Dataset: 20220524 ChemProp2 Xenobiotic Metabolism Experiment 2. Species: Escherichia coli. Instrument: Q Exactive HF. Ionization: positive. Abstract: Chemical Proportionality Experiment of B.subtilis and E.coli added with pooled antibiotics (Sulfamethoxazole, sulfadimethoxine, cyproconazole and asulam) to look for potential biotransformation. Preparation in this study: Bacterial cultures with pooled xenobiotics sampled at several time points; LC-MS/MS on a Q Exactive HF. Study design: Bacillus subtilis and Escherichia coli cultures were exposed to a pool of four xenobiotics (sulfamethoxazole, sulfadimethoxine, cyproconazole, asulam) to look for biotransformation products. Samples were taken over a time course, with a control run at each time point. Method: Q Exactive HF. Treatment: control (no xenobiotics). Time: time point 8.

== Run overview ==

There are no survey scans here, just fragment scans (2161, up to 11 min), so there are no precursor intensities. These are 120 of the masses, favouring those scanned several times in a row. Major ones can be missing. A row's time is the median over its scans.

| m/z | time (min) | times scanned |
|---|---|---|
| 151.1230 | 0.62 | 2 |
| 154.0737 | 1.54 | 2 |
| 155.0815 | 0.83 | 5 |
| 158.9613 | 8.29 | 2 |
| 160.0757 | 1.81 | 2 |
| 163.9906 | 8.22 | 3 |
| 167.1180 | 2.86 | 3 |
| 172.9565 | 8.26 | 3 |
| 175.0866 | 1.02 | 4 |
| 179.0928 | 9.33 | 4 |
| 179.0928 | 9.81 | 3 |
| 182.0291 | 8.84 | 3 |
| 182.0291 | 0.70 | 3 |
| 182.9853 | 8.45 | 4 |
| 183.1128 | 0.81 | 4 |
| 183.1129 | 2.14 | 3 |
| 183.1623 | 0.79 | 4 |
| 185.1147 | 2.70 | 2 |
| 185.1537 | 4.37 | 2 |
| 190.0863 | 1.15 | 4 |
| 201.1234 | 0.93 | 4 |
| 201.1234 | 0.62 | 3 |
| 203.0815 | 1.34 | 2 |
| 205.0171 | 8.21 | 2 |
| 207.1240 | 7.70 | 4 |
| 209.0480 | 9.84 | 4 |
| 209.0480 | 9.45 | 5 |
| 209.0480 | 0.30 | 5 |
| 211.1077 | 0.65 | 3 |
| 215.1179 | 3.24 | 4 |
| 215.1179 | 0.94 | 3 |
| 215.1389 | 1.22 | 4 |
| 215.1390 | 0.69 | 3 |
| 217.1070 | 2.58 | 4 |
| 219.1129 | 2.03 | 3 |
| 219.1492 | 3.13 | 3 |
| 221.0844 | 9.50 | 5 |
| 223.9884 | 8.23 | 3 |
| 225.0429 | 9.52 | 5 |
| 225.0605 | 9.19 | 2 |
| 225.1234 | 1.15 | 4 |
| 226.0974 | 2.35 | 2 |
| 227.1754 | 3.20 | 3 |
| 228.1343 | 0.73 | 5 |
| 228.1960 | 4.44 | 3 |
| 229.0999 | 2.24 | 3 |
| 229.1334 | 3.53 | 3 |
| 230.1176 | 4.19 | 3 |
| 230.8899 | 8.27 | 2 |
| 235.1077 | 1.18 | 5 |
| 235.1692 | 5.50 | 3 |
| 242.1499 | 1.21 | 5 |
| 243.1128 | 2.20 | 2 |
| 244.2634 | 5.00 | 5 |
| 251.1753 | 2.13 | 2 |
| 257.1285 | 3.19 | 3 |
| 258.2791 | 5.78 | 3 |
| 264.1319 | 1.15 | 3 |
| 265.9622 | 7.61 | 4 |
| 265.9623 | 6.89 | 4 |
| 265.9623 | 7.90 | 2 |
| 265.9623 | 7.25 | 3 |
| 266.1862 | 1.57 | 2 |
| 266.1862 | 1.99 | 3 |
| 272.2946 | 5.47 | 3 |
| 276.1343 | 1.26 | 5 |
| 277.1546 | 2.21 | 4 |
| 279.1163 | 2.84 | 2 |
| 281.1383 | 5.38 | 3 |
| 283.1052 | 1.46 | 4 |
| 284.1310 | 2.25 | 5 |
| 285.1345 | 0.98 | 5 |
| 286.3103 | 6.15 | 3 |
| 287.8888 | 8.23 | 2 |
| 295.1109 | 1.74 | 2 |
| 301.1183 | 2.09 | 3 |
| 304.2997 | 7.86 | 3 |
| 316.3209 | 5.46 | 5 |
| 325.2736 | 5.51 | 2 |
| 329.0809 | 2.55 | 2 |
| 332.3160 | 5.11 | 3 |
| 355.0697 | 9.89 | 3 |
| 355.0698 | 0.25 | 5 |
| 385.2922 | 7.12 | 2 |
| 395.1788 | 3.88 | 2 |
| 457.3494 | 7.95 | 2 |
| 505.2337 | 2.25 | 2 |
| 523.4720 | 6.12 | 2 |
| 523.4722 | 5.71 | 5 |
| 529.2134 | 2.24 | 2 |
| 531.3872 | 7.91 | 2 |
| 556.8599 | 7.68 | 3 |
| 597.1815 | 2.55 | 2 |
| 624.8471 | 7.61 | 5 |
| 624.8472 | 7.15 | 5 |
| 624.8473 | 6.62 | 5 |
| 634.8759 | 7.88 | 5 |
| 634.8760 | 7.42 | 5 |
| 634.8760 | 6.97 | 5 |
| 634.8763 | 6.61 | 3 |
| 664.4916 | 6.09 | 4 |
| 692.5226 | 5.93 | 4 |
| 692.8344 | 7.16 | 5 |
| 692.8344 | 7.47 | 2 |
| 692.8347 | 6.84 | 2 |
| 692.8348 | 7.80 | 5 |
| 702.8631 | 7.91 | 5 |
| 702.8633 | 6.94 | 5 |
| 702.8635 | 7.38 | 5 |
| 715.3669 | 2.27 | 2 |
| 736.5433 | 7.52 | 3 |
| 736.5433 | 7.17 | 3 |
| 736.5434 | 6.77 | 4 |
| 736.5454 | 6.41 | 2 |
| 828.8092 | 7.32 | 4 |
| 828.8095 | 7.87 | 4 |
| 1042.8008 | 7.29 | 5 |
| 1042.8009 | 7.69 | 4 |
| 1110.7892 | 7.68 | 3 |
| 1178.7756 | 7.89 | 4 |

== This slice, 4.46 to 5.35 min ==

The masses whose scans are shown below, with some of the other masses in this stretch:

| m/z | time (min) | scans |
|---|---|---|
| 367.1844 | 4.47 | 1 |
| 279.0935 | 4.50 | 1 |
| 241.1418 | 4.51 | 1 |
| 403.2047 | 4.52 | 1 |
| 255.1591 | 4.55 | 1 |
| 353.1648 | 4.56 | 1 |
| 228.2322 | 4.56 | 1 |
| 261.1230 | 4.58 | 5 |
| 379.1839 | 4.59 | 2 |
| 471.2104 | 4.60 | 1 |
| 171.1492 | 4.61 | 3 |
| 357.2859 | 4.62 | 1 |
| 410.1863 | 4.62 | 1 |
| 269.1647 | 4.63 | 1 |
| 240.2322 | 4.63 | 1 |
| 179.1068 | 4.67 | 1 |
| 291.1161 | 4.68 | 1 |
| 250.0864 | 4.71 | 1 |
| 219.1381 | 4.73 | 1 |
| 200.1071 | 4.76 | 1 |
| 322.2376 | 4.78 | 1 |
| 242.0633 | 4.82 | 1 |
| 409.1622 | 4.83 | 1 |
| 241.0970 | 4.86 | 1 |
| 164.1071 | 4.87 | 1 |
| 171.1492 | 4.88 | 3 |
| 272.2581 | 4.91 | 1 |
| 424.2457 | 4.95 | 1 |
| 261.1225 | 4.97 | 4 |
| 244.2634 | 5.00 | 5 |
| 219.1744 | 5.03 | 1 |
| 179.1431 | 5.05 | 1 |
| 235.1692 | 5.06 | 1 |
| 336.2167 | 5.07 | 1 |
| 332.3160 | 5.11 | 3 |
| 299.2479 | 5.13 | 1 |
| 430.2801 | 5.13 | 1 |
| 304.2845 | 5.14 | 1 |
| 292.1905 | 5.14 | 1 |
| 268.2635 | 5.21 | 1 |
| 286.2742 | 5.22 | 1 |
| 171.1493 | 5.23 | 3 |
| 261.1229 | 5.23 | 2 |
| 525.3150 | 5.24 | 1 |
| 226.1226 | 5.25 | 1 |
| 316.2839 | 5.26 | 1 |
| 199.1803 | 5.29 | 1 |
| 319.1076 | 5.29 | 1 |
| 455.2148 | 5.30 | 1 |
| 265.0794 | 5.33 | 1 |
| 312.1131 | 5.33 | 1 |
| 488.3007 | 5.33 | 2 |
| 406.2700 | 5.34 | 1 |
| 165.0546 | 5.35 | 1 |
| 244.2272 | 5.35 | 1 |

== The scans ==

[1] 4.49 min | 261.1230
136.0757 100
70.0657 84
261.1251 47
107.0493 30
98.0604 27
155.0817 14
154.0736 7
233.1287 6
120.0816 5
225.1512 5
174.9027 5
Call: Level 2: cyclo(tyrosyl-prolyl) | C14H16N2O3 | [M+H]+ | O=C1C(Cc2ccc(O)cc2)N=C(O)C2CCCN12. (Carboxylic acids and derivatives).
Assigned peaks:
- 261.1251 C14H17N2O3+ (precursor)
- 233.1287 C13H17N2O2+ (loss of CO)
- 155.0817 C7H11N2O2+ (*C1N=C(O)C2CCCN2C1=O)
- 136.0757 C8H10NO+ tyrosine immonium
- 107.0493 C7H7O+ hydroxybenzyl
- 98.0604 C5H8NO+ (loss of C9H9NO2)
- 70.0657 C4H8N+ pyrrolinium (proline/pyrrolidine immonium)

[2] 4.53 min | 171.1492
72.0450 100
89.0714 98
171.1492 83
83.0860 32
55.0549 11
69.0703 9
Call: Ion C9H19N2O+, likely [M+H]+ of C9H18N2O; structure open.
Candidates for C9H18N2O [M+H]+, with the chance of each:
- 3-Cyclohexyl-1,1-dimethylurea, CN(C)C(=O)NC1CCCCC1: 0.38
- none of these: 0.62
Assigned peaks:
- 171.1492 C9H19N2O+ (precursor)
- 89.0714 C3H9N2O+ (loss of C6H10)
- 83.0860 C6H11+ (loss of C3H8N2O)
- 72.0450 C3H6NO+ (loss of C6H13N)
- 69.0703 C5H9+ (loss of C4H10N2O)
- 55.0549 C4H7+ (loss of C5H12N2O)

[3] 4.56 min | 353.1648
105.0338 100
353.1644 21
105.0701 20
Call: The ion is C24H21N2O+.
Assigned peaks:
- 353.1644 C24H21N2O+ (precursor)
- 105.0701 C8H9+
- 105.0338 C7H5O+

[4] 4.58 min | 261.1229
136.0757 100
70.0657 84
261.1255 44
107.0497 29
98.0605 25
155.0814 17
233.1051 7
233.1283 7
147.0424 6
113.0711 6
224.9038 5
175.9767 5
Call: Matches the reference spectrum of cyclo(tyrosyl-prolyl). Formula C14H16N2O3, ion [M+H]+, structure O=C1C(Cc2ccc(O)cc2)N=C(O)C2CCCN12. A positional isomer or stereoisomer could give the same spectrum. Belongs to Carboxylic acids and derivatives.
Assigned peaks:
- 261.1255 C14H17N2O3+ (precursor)
- 233.1283 C13H17N2O2+ (loss of CO)
- 155.0814 C7H11N2O2+ (*C1N=C(O)C2CCCN2C1=O)
- 136.0757 C8H10NO+ tyrosine immonium
- 113.0711 C5H9N2O+ (loss of C9H8O2)
- 107.0497 C7H7O+ hydroxybenzyl
- 98.0605 C5H8NO+ (loss of C9H9NO2)
- 70.0657 C4H8N+ pyrrolinium (proline/pyrrolidine immonium)

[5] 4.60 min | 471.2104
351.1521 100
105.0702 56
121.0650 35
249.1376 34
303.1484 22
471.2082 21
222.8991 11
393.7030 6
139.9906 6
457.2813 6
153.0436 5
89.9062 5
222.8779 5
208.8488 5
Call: Small ions: 121.0650 C8H9O+, 105.0702 C8H9+. No formula scored well. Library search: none.

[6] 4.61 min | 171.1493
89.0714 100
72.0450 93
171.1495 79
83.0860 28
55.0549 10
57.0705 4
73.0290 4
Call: Ion C9H19N2O+, likely [M+H]+ of C9H18N2O; structure open.
Candidates for C9H18N2O [M+H]+, with the chance of each:
- 3-Cyclohexyl-1,1-dimethylurea, CN(C)C(=O)NC1CCCCC1: 0.38
- none of these: 0.62
Assigned peaks:
- 171.1495 C9H19N2O+ (precursor)
- 89.0714 C3H9N2O+ (loss of C6H10)
- 83.0860 C6H11+ (loss of C3H8N2O)
- 72.0450 C3H6NO+ (loss of C6H13N)
- 57.0705 C4H9+ (loss of C5H10N2O)
- 55.0549 C4H7+ (loss of C5H12N2O)

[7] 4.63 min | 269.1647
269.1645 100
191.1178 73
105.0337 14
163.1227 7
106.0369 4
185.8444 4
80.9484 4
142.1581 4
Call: Ion C17H21N2O+, likely [M+H]+ of C17H20N2O; structure open. Class: Benzene and substituted derivatives.
Candidates for C17H20N2O [M+H]+, with the chance of each:
- (2,3-diamino-4,5-diethylphenyl)-phenylmethanone, CCc1cc(C(=O)c2ccccc2)c(N)c(N)c1CC: 0.14
- (3,6-diamino-2-butylphenyl)-phenylmethanone, CCCCc1c(N)ccc(N)c1C(=O)c1ccccc1: 0.05
- [2,4-bis(dimethylamino)phenyl]-phenylmethanone, CN(C)c1ccc(C(=O)c2ccccc2)c(N(C)C)c1: 0.03
- none of these: 0.78
Assigned peaks:
- 269.1645 C17H21N2O+ (precursor)
- 191.1178 C11H15N2O+ (loss of C6H6)
- 163.1227 C10H15N2+ (loss of C7H6O)
- 105.0337 C7H5O+ (loss of C10H16N2)

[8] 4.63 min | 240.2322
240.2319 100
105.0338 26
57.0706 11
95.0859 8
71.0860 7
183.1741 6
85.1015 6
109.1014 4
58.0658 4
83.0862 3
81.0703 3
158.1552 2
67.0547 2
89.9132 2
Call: Ion C15H30NO+, likely [M+H]+ of C15H29NO; structure open.
Candidates for C15H29NO [M+H]+, with the chance of each:
- N-cyclopropyldodecanamide, CCCCCCCCCCCC(=O)NC1CC1: 0.53
- none of these: 0.47
Assigned peaks:
- 240.2319 C15H30NO+ (precursor)
- 183.1741 C12H23O+ (loss of C3H7N)
- 109.1014 C8H13+ (loss of C7H17NO)
- 95.0859 C7H11+ (loss of C8H19NO)
- 85.1015 C6H13+ (loss of C9H17NO)
- 83.0862 C6H11+ (loss of C9H19NO)
- 81.0703 C6H9+ (loss of C9H21NO)
- 71.0860 C5H11+ (loss of C10H19NO)
- 67.0547 C5H7+ (loss of C10H23NO)
- 58.0658 C3H8N+ (loss of C12H22O)
- 57.0706 C4H9+ (loss of C11H21NO)

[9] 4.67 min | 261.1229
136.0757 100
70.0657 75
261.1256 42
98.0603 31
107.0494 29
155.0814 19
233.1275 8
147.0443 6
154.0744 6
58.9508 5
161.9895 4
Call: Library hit: cyclo(tyrosyl-prolyl); C14H16N2O3; [M+H]+; O=C1C(Cc2ccc(O)cc2)N=C(O)C2CCCN12. A positional isomer or stereoisomer could give the same spectrum. Belongs to Organic acids and derivatives / Carboxylic acids and derivatives.
Assigned peaks:
- 261.1256 C14H17N2O3+ (precursor)
- 155.0814 C7H11N2O2+ (*C1N=C(O)C2CCCN2C1=O)
- 147.0443 C9H7O2+ (loss of C5H10N2O)
- 136.0757 C8H10NO+ tyrosine immonium
- 107.0494 C7H7O+ hydroxybenzyl
- 98.0603 C5H8NO+ (loss of C9H9NO2)
- 70.0657 C4H8N+ pyrrolinium (proline/pyrrolidine immonium)

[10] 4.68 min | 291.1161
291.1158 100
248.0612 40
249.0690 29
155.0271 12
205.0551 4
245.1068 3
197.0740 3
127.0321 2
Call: The ion is C15H19N2O2S+.
Assigned peaks:
- 291.1158 C15H19N2O2S+ (precursor)
- 249.0690 C12H13N2O2S+ (loss of C3H6)
- 248.0612 C12H12N2O2S+•
- 197.0740 C9H13N2OS+ (loss of C6H6O)
- 155.0271 C6H7N2OS+ (loss of C9H12O)
- 127.0321 C5H7N2S+ (loss of C10H12O2)

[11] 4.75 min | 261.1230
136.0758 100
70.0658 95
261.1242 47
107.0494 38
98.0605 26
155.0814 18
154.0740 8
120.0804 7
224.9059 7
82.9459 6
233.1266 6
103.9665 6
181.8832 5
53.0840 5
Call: [M+H]+ of cyclo(tyrosyl-prolyl) (C14H16N2O3); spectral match. O=C1C(Cc2ccc(O)cc2)N=C(O)C2CCCN12. Compound class: Organic acids and derivatives > Carboxylic acids and derivatives.
Assigned peaks:
- 261.1242 C14H17N2O3+ (precursor)
- 155.0814 C7H11N2O2+ (*C1N=C(O)C2CCCN2C1=O)
- 136.0758 C8H10NO+ tyrosine immonium
- 107.0494 C7H7O+ hydroxybenzyl
- 98.0605 C5H8NO+ (loss of C9H9NO2)
- 70.0658 C4H8N+ pyrrolinium (proline/pyrrolidine immonium)

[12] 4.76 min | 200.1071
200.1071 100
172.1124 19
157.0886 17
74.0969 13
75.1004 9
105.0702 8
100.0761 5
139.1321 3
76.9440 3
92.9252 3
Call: Ion C13H14NO+, likely [M+H]+ of C13H13NO; structure open.
Candidates for C13H13NO [M+H]+, with the chance of each:
- 2,5-dimethyl-1-phenylpyrrole-3-carbaldehyde, Cc1cc(C=O)c(C)n1-c1ccccc1: 0.13
- none of these: 0.87
Assigned peaks:
- 200.1071 C13H14NO+ (precursor)
- 172.1124 C12H14N+ (loss of CO)
- 157.0886 C11H11N+•
- 105.0702 C8H9+ (loss of C5H5NO)
- 100.0761 C5H10NO+ (loss of C8H4)

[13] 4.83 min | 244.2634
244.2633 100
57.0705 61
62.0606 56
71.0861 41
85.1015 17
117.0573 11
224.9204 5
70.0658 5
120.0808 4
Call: Ion C15H34NO+, likely [M+H]+ of C15H33NO; structure open.
Candidates for C15H33NO [M+H]+, with the chance of each:
- 2-(tridecan-2-ylamino)ethanol, CCCCCCCCCCCC(C)NCCO: 0.16
- none of these: 0.84
Assigned peaks:
- 244.2633 C15H34NO+ (precursor)
- 85.1015 C6H13+ (loss of C9H21NO)
- 71.0861 C5H11+ (loss of C10H23NO)
- 70.0658 C4H8N+
- 62.0606 C2H8NO+ (loss of C13H26)
- 57.0705 C4H9+ (loss of C11H25NO)

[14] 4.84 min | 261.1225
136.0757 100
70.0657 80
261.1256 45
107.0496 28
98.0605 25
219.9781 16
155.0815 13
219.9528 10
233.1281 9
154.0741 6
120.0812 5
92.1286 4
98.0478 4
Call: [M+H]+, C14H16N2O3, O=C1C(Cc2ccc(O)cc2)N=C(O)C2CCCN12, cyclo(tyrosyl-prolyl) [level 2]. Class: Organic acids and derivatives / Carboxylic acids and derivatives.
Assigned peaks:
- 261.1256 C14H17N2O3+ (precursor)
- 233.1281 C13H17N2O2+ (loss of CO)
- 155.0815 C7H11N2O2+ (*C1N=C(O)C2CCCN2C1=O)
- 136.0757 C8H10NO+ tyrosine immonium
- 107.0496 C7H7O+ hydroxybenzyl
- 98.0605 C5H8NO+ (loss of C9H9NO2)
- 70.0657 C4H8N+ pyrrolinium (proline/pyrrolidine immonium)

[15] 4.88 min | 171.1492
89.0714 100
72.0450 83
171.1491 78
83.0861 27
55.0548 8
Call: Ion C9H19N2O+, likely [M+H]+ of C9H18N2O; structure open.
Candidates for C9H18N2O [M+H]+, with the chance of each:
- 3-Cyclohexyl-1,1-dimethylurea, CN(C)C(=O)NC1CCCCC1: 0.38
- none of these: 0.62
Assigned peaks:
- 171.1491 C9H19N2O+ (precursor)
- 89.0714 C3H9N2O+ (loss of C6H10)
- 83.0861 C6H11+ (loss of C3H8N2O)
- 72.0450 C3H6NO+ (loss of C6H13N)
- 55.0548 C4H7+ (loss of C5H12N2O)

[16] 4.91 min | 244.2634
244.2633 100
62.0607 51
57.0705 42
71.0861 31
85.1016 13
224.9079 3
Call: Ion C15H34NO+, likely [M+H]+ of C15H33NO; structure open.
Candidates for C15H33NO [M+H]+, with the chance of each:
- 2-(tridecan-2-ylamino)ethanol, CCCCCCCCCCCC(C)NCCO: 0.16
- none of these: 0.84
Assigned peaks:
- 244.2633 C15H34NO+ (precursor)
- 85.1016 C6H13+ (loss of C9H21NO)
- 71.0861 C5H11+ (loss of C10H23NO)
- 62.0607 C2H8NO+ (loss of C13H26)
- 57.0705 C4H9+ (loss of C11H25NO)

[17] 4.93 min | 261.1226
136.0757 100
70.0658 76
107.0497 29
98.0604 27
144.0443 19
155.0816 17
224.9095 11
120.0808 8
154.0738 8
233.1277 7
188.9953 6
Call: [M+H]+ of cyclo(tyrosyl-prolyl) (C14H16N2O3); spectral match. O=C1C(Cc2ccc(O)cc2)N=C(O)C2CCCN12 Isomers are not excluded. (Organic acids and derivatives > Carboxylic acids and derivatives).
Assigned peaks:
- 155.0816 C7H11N2O2+ (*C1N=C(O)C2CCCN2C1=O)
- 136.0757 C8H10NO+ tyrosine immonium
- 107.0497 C7H7O+ hydroxybenzyl
- 98.0604 C5H8NO+ (loss of C9H9NO2)
- 70.0658 C4H8N+ pyrrolinium (proline/pyrrolidine immonium)

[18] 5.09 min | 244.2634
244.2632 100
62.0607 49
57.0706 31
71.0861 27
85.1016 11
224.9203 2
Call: Ion C15H34NO+, likely [M+H]+ of C15H33NO; structure open.
Candidates for C15H33NO [M+H]+, with the chance of each:
- 2-(tridecan-2-ylamino)ethanol, CCCCCCCCCCCC(C)NCCO: 0.16
- none of these: 0.84
Assigned peaks:
- 244.2632 C15H34NO+ (precursor)
- 85.1016 C6H13+ (loss of C9H21NO)
- 71.0861 C5H11+ (loss of C10H23NO)
- 62.0607 C2H8NO+ (loss of C13H26)
- 57.0706 C4H9+ (loss of C11H25NO)

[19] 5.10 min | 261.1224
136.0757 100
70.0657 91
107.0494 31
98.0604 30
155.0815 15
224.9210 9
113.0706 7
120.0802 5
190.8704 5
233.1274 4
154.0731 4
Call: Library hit: cyclo(tyrosyl-prolyl); C14H16N2O3; [M+H]+; O=C1C(Cc2ccc(O)cc2)N=C(O)C2CCCN12. Isomers are not excluded. Compound class: Carboxylic acids and derivatives.
Assigned peaks:
- 155.0815 C7H11N2O2+ (*C1N=C(O)C2CCCN2C1=O)
- 136.0757 C8H10NO+ tyrosine immonium
- 113.0706 C5H9N2O+ (loss of C9H8O2)
- 107.0494 C7H7O+ hydroxybenzyl
- 98.0604 C5H8NO+ (loss of C9H9NO2)
- 70.0657 C4H8N+ pyrrolinium (proline/pyrrolidine immonium)

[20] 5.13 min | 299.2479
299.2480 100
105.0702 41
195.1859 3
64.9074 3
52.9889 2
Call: Ion C20H31N2+, likely [M+H]+ of C20H30N2; structure open.
Assigned peaks:
- 299.2480 C20H31N2+ (precursor)
- 195.1859 C12H23N2+ (loss of C8H8)
- 105.0702 C8H9+ (loss of C12H22N2)

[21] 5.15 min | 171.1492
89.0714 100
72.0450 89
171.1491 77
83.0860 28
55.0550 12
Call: Ion C9H19N2O+, likely [M+H]+ of C9H18N2O; structure open.
Candidates for C9H18N2O [M+H]+, with the chance of each:
- 3-Cyclohexyl-1,1-dimethylurea, CN(C)C(=O)NC1CCCCC1: 0.28
- none of these: 0.72
Assigned peaks:
- 171.1491 C9H19N2O+ (precursor)
- 89.0714 C3H9N2O+ (loss of C6H10)
- 83.0860 C6H11+ (loss of C3H8N2O)
- 72.0450 C3H6NO+ (loss of C6H13N)
- 55.0550 C4H7+ (loss of C5H12N2O)

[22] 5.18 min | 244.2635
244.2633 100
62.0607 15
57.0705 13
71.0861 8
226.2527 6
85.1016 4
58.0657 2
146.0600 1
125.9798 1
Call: Ion C15H34NO+, likely [M+H]+ of C15H33NO; structure open.
Candidates for C15H33NO [M+H]+, with the chance of each:
- 2-(tridecan-2-ylamino)ethanol, CCCCCCCCCCCC(C)NCCO: 0.15
- none of these: 0.85
Assigned peaks:
- 244.2633 C15H34NO+ (precursor)
- 226.2527 C15H32N+ (loss of H2O)
- 85.1016 C6H13+ (loss of C9H21NO)
- 71.0861 C5H11+ (loss of C10H23NO)
- 62.0607 C2H8NO+ (loss of C13H26)
- 58.0657 C3H8N+ (loss of C12H26O)
- 57.0705 C4H9+ (loss of C11H25NO)

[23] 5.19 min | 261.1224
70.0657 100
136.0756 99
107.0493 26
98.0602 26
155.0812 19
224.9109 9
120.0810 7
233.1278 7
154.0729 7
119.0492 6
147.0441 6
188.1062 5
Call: [M+H]+ of cyclo(tyrosyl-prolyl) (C14H16N2O3); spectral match. O=C1C(Cc2ccc(O)cc2)N=C(O)C2CCCN12 Isomers are not excluded. Class: Organic acids and derivatives / Carboxylic acids and derivatives.
Assigned peaks:
- 233.1278 C13H17N2O2+ (loss of CO)
- 188.1062 C12H14NO+ (loss of C2H3NO2)
- 155.0812 C7H11N2O2+ (*C1N=C(O)C2CCCN2C1=O)
- 147.0441 C9H7O2+ (loss of C5H10N2O)
- 136.0756 C8H10NO+ tyrosine immonium
- 119.0492 C8H7O+ (loss of C6H10N2O2)
- 107.0493 C7H7O+ hydroxybenzyl
- 98.0602 C5H8NO+ (loss of C9H9NO2)
- 70.0657 C4H8N+ pyrrolinium (proline/pyrrolidine immonium)

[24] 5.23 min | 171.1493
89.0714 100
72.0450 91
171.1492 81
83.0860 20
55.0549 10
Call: Ion C9H19N2O+, likely [M+H]+ of C9H18N2O; structure open.
Candidates for C9H18N2O [M+H]+, with the chance of each:
- 3-Cyclohexyl-1,1-dimethylurea, CN(C)C(=O)NC1CCCCC1: 0.28
- none of these: 0.72
Assigned peaks:
- 171.1492 C9H19N2O+ (precursor)
- 89.0714 C3H9N2O+ (loss of C6H10)
- 83.0860 C6H11+ (loss of C3H8N2O)
- 72.0450 C3H6NO+ (loss of C6H13N)
- 55.0549 C4H7+ (loss of C5H12N2O)

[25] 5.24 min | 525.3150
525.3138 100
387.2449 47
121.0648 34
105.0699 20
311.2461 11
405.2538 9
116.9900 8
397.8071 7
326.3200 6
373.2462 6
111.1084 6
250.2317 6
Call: Small ions: 121.0648 C8H9O+, 105.0699 C8H9+. No formula scored well. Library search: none.

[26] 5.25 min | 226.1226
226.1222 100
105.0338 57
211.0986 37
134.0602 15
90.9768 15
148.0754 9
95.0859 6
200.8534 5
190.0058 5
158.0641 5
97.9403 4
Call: [M+H]+ of C15H15NO; best candidate, uncertain: [4-(dimethylamino)phenyl]-phenylmethanone, CN(C)c1ccc(C(=O)c2ccccc2)cc1. Class: Benzene and substituted derivatives.
Candidates for C15H15NO [M+H]+, with the chance of each:
- [4-(dimethylamino)phenyl]-phenylmethanone, CN(C)c1ccc(C(=O)c2ccccc2)cc1: 0.69
- none of these: 0.31
Assigned peaks:
- 226.1222 C15H16NO+ (precursor)
- 211.0986 C14H13NO+•
- 148.0754 C9H10NO+ (loss of C6H6)
- 134.0602 C8H8NO+ (loss of C7H8)
- 105.0338 C7H5O+ (loss of C8H11N)
- 95.0859 C7H11+ (loss of C8H5NO)

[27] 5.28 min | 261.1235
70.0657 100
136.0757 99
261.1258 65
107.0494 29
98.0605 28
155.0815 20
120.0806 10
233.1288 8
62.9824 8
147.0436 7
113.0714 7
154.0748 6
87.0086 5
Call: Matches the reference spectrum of cyclo(tyrosyl-prolyl). Formula C14H16N2O3, ion [M+H]+, structure O=C1C(Cc2ccc(O)cc2)N=C(O)C2CCCN12. No standard was run, so an isomer is possible. Compound class: Organic acids and derivatives / Carboxylic acids and derivatives.
Assigned peaks:
- 261.1258 C14H17N2O3+ (precursor)
- 233.1288 C13H17N2O2+ (loss of CO)
- 155.0815 C7H11N2O2+ (*C1N=C(O)C2CCCN2C1=O)
- 147.0436 C9H7O2+ (loss of C5H10N2O)
- 136.0757 C8H10NO+ tyrosine immonium
- 113.0714 C5H9N2O+ (loss of C9H8O2)
- 107.0494 C7H7O+ hydroxybenzyl
- 98.0605 C5H8NO+ (loss of C9H9NO2)
- 70.0657 C4H8N+ pyrrolinium (proline/pyrrolidine immonium)

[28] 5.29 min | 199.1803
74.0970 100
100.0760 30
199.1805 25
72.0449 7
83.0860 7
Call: Ion C11H23N2O+, likely [M+H]+ of C11H22N2O; structure open. Class: Organic carbonic acids and derivatives.
Candidates for C11H22N2O [M+H]+, with the chance of each:
- 3-cyclohexyl-1,1-diethylurea, CCN(CC)C(=O)NC1CCCCC1: 0.20
- none of these: 0.80
Assigned peaks:
- 199.1805 C11H23N2O+ (precursor)
- 100.0760 C5H10NO+ (loss of C6H13N)
- 83.0860 C6H11+ (loss of C5H12N2O)
- 74.0970 C4H12N+ (loss of C7H11NO)
- 72.0449 C3H6NO+ (loss of C8H17N)

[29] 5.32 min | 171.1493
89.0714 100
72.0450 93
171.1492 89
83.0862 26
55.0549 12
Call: Ion C9H19N2O+, likely [M+H]+ of C9H18N2O; structure open.
Candidates for C9H18N2O [M+H]+, with the chance of each:
- 3-Cyclohexyl-1,1-dimethylurea, CN(C)C(=O)NC1CCCCC1: 0.38
- none of these: 0.62
Assigned peaks:
- 171.1492 C9H19N2O+ (precursor)
- 89.0714 C3H9N2O+ (loss of C6H10)
- 83.0862 C6H11+ (loss of C3H8N2O)
- 72.0450 C3H6NO+ (loss of C6H13N)
- 55.0549 C4H7+ (loss of C5H12N2O)

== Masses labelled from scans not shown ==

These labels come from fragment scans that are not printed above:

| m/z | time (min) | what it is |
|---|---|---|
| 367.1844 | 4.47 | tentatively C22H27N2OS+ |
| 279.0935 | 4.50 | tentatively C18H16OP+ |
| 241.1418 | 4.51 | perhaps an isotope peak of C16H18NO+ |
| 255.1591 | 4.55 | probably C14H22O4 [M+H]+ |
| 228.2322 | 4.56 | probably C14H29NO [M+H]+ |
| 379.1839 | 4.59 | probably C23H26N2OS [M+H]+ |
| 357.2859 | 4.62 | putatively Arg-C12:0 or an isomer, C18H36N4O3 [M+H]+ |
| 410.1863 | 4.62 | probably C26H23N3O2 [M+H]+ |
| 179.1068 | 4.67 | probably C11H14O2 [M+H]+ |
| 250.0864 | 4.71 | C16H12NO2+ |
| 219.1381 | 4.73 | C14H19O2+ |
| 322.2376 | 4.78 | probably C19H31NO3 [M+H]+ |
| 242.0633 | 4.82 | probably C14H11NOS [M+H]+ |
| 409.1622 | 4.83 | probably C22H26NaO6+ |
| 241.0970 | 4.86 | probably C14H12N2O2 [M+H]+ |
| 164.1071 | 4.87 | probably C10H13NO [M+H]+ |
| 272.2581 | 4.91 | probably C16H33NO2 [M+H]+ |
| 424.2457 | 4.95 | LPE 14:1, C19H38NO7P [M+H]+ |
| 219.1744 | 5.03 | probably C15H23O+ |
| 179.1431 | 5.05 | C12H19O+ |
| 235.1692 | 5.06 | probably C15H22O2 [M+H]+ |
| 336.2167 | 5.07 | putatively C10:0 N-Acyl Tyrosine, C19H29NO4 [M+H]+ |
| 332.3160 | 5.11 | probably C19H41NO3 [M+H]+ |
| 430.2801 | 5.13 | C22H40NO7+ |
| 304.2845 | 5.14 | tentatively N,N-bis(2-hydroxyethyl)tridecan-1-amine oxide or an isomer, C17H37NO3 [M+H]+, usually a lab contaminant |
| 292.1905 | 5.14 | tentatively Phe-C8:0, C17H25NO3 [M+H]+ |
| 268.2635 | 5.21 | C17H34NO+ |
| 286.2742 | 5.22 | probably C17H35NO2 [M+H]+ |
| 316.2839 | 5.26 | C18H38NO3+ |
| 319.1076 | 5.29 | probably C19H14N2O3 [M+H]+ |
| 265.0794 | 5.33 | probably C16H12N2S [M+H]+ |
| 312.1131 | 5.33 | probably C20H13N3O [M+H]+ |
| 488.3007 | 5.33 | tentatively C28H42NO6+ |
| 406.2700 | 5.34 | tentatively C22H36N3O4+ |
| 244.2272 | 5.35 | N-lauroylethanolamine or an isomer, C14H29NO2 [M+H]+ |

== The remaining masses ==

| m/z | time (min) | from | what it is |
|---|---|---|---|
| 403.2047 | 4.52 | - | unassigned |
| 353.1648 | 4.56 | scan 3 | C24H21N2O+ |
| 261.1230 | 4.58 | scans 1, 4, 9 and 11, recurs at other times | putatively cyclo(tyrosyl-prolyl), C14H16N2O3 [M+H]+ (perhaps background, or a peak's tail) |
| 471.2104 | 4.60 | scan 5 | unassigned |
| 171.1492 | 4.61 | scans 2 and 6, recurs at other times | probably C9H18N2O [M+H]+ (perhaps background, or a peak's tail) |
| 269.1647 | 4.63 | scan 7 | probably C17H20N2O [M+H]+ |
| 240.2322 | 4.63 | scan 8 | probably C15H29NO [M+H]+ |
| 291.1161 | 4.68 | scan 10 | C15H19N2O2S+ |
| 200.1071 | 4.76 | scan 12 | probably C13H13NO [M+H]+ |
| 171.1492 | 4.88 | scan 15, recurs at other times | probably C9H18N2O [M+H]+ (perhaps background, or a peak's tail) |
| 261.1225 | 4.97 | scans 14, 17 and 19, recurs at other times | putatively cyclo(tyrosyl-prolyl), C14H16N2O3 [M+H]+ (perhaps background, or a peak's tail) |
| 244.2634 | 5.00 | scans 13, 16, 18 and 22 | probably C15H33NO [M+H]+ |
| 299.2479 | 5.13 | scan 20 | probably C20H30N2 [M+H]+ |
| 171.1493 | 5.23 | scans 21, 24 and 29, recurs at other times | probably C9H18N2O [M+H]+ (perhaps background, or a peak's tail) |
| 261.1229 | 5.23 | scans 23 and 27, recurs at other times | putatively cyclo(tyrosyl-prolyl), C14H16N2O3 [M+H]+ (perhaps background, or a peak's tail) |
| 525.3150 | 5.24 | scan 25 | unassigned |
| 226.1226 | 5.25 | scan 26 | tentatively [4-(dimethylamino)phenyl]-phenylmethanone, C15H15NO [M+H]+, usually a lab contaminant |
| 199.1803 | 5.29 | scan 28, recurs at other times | probably C11H22N2O [M+H]+ (perhaps background, or a peak's tail) |
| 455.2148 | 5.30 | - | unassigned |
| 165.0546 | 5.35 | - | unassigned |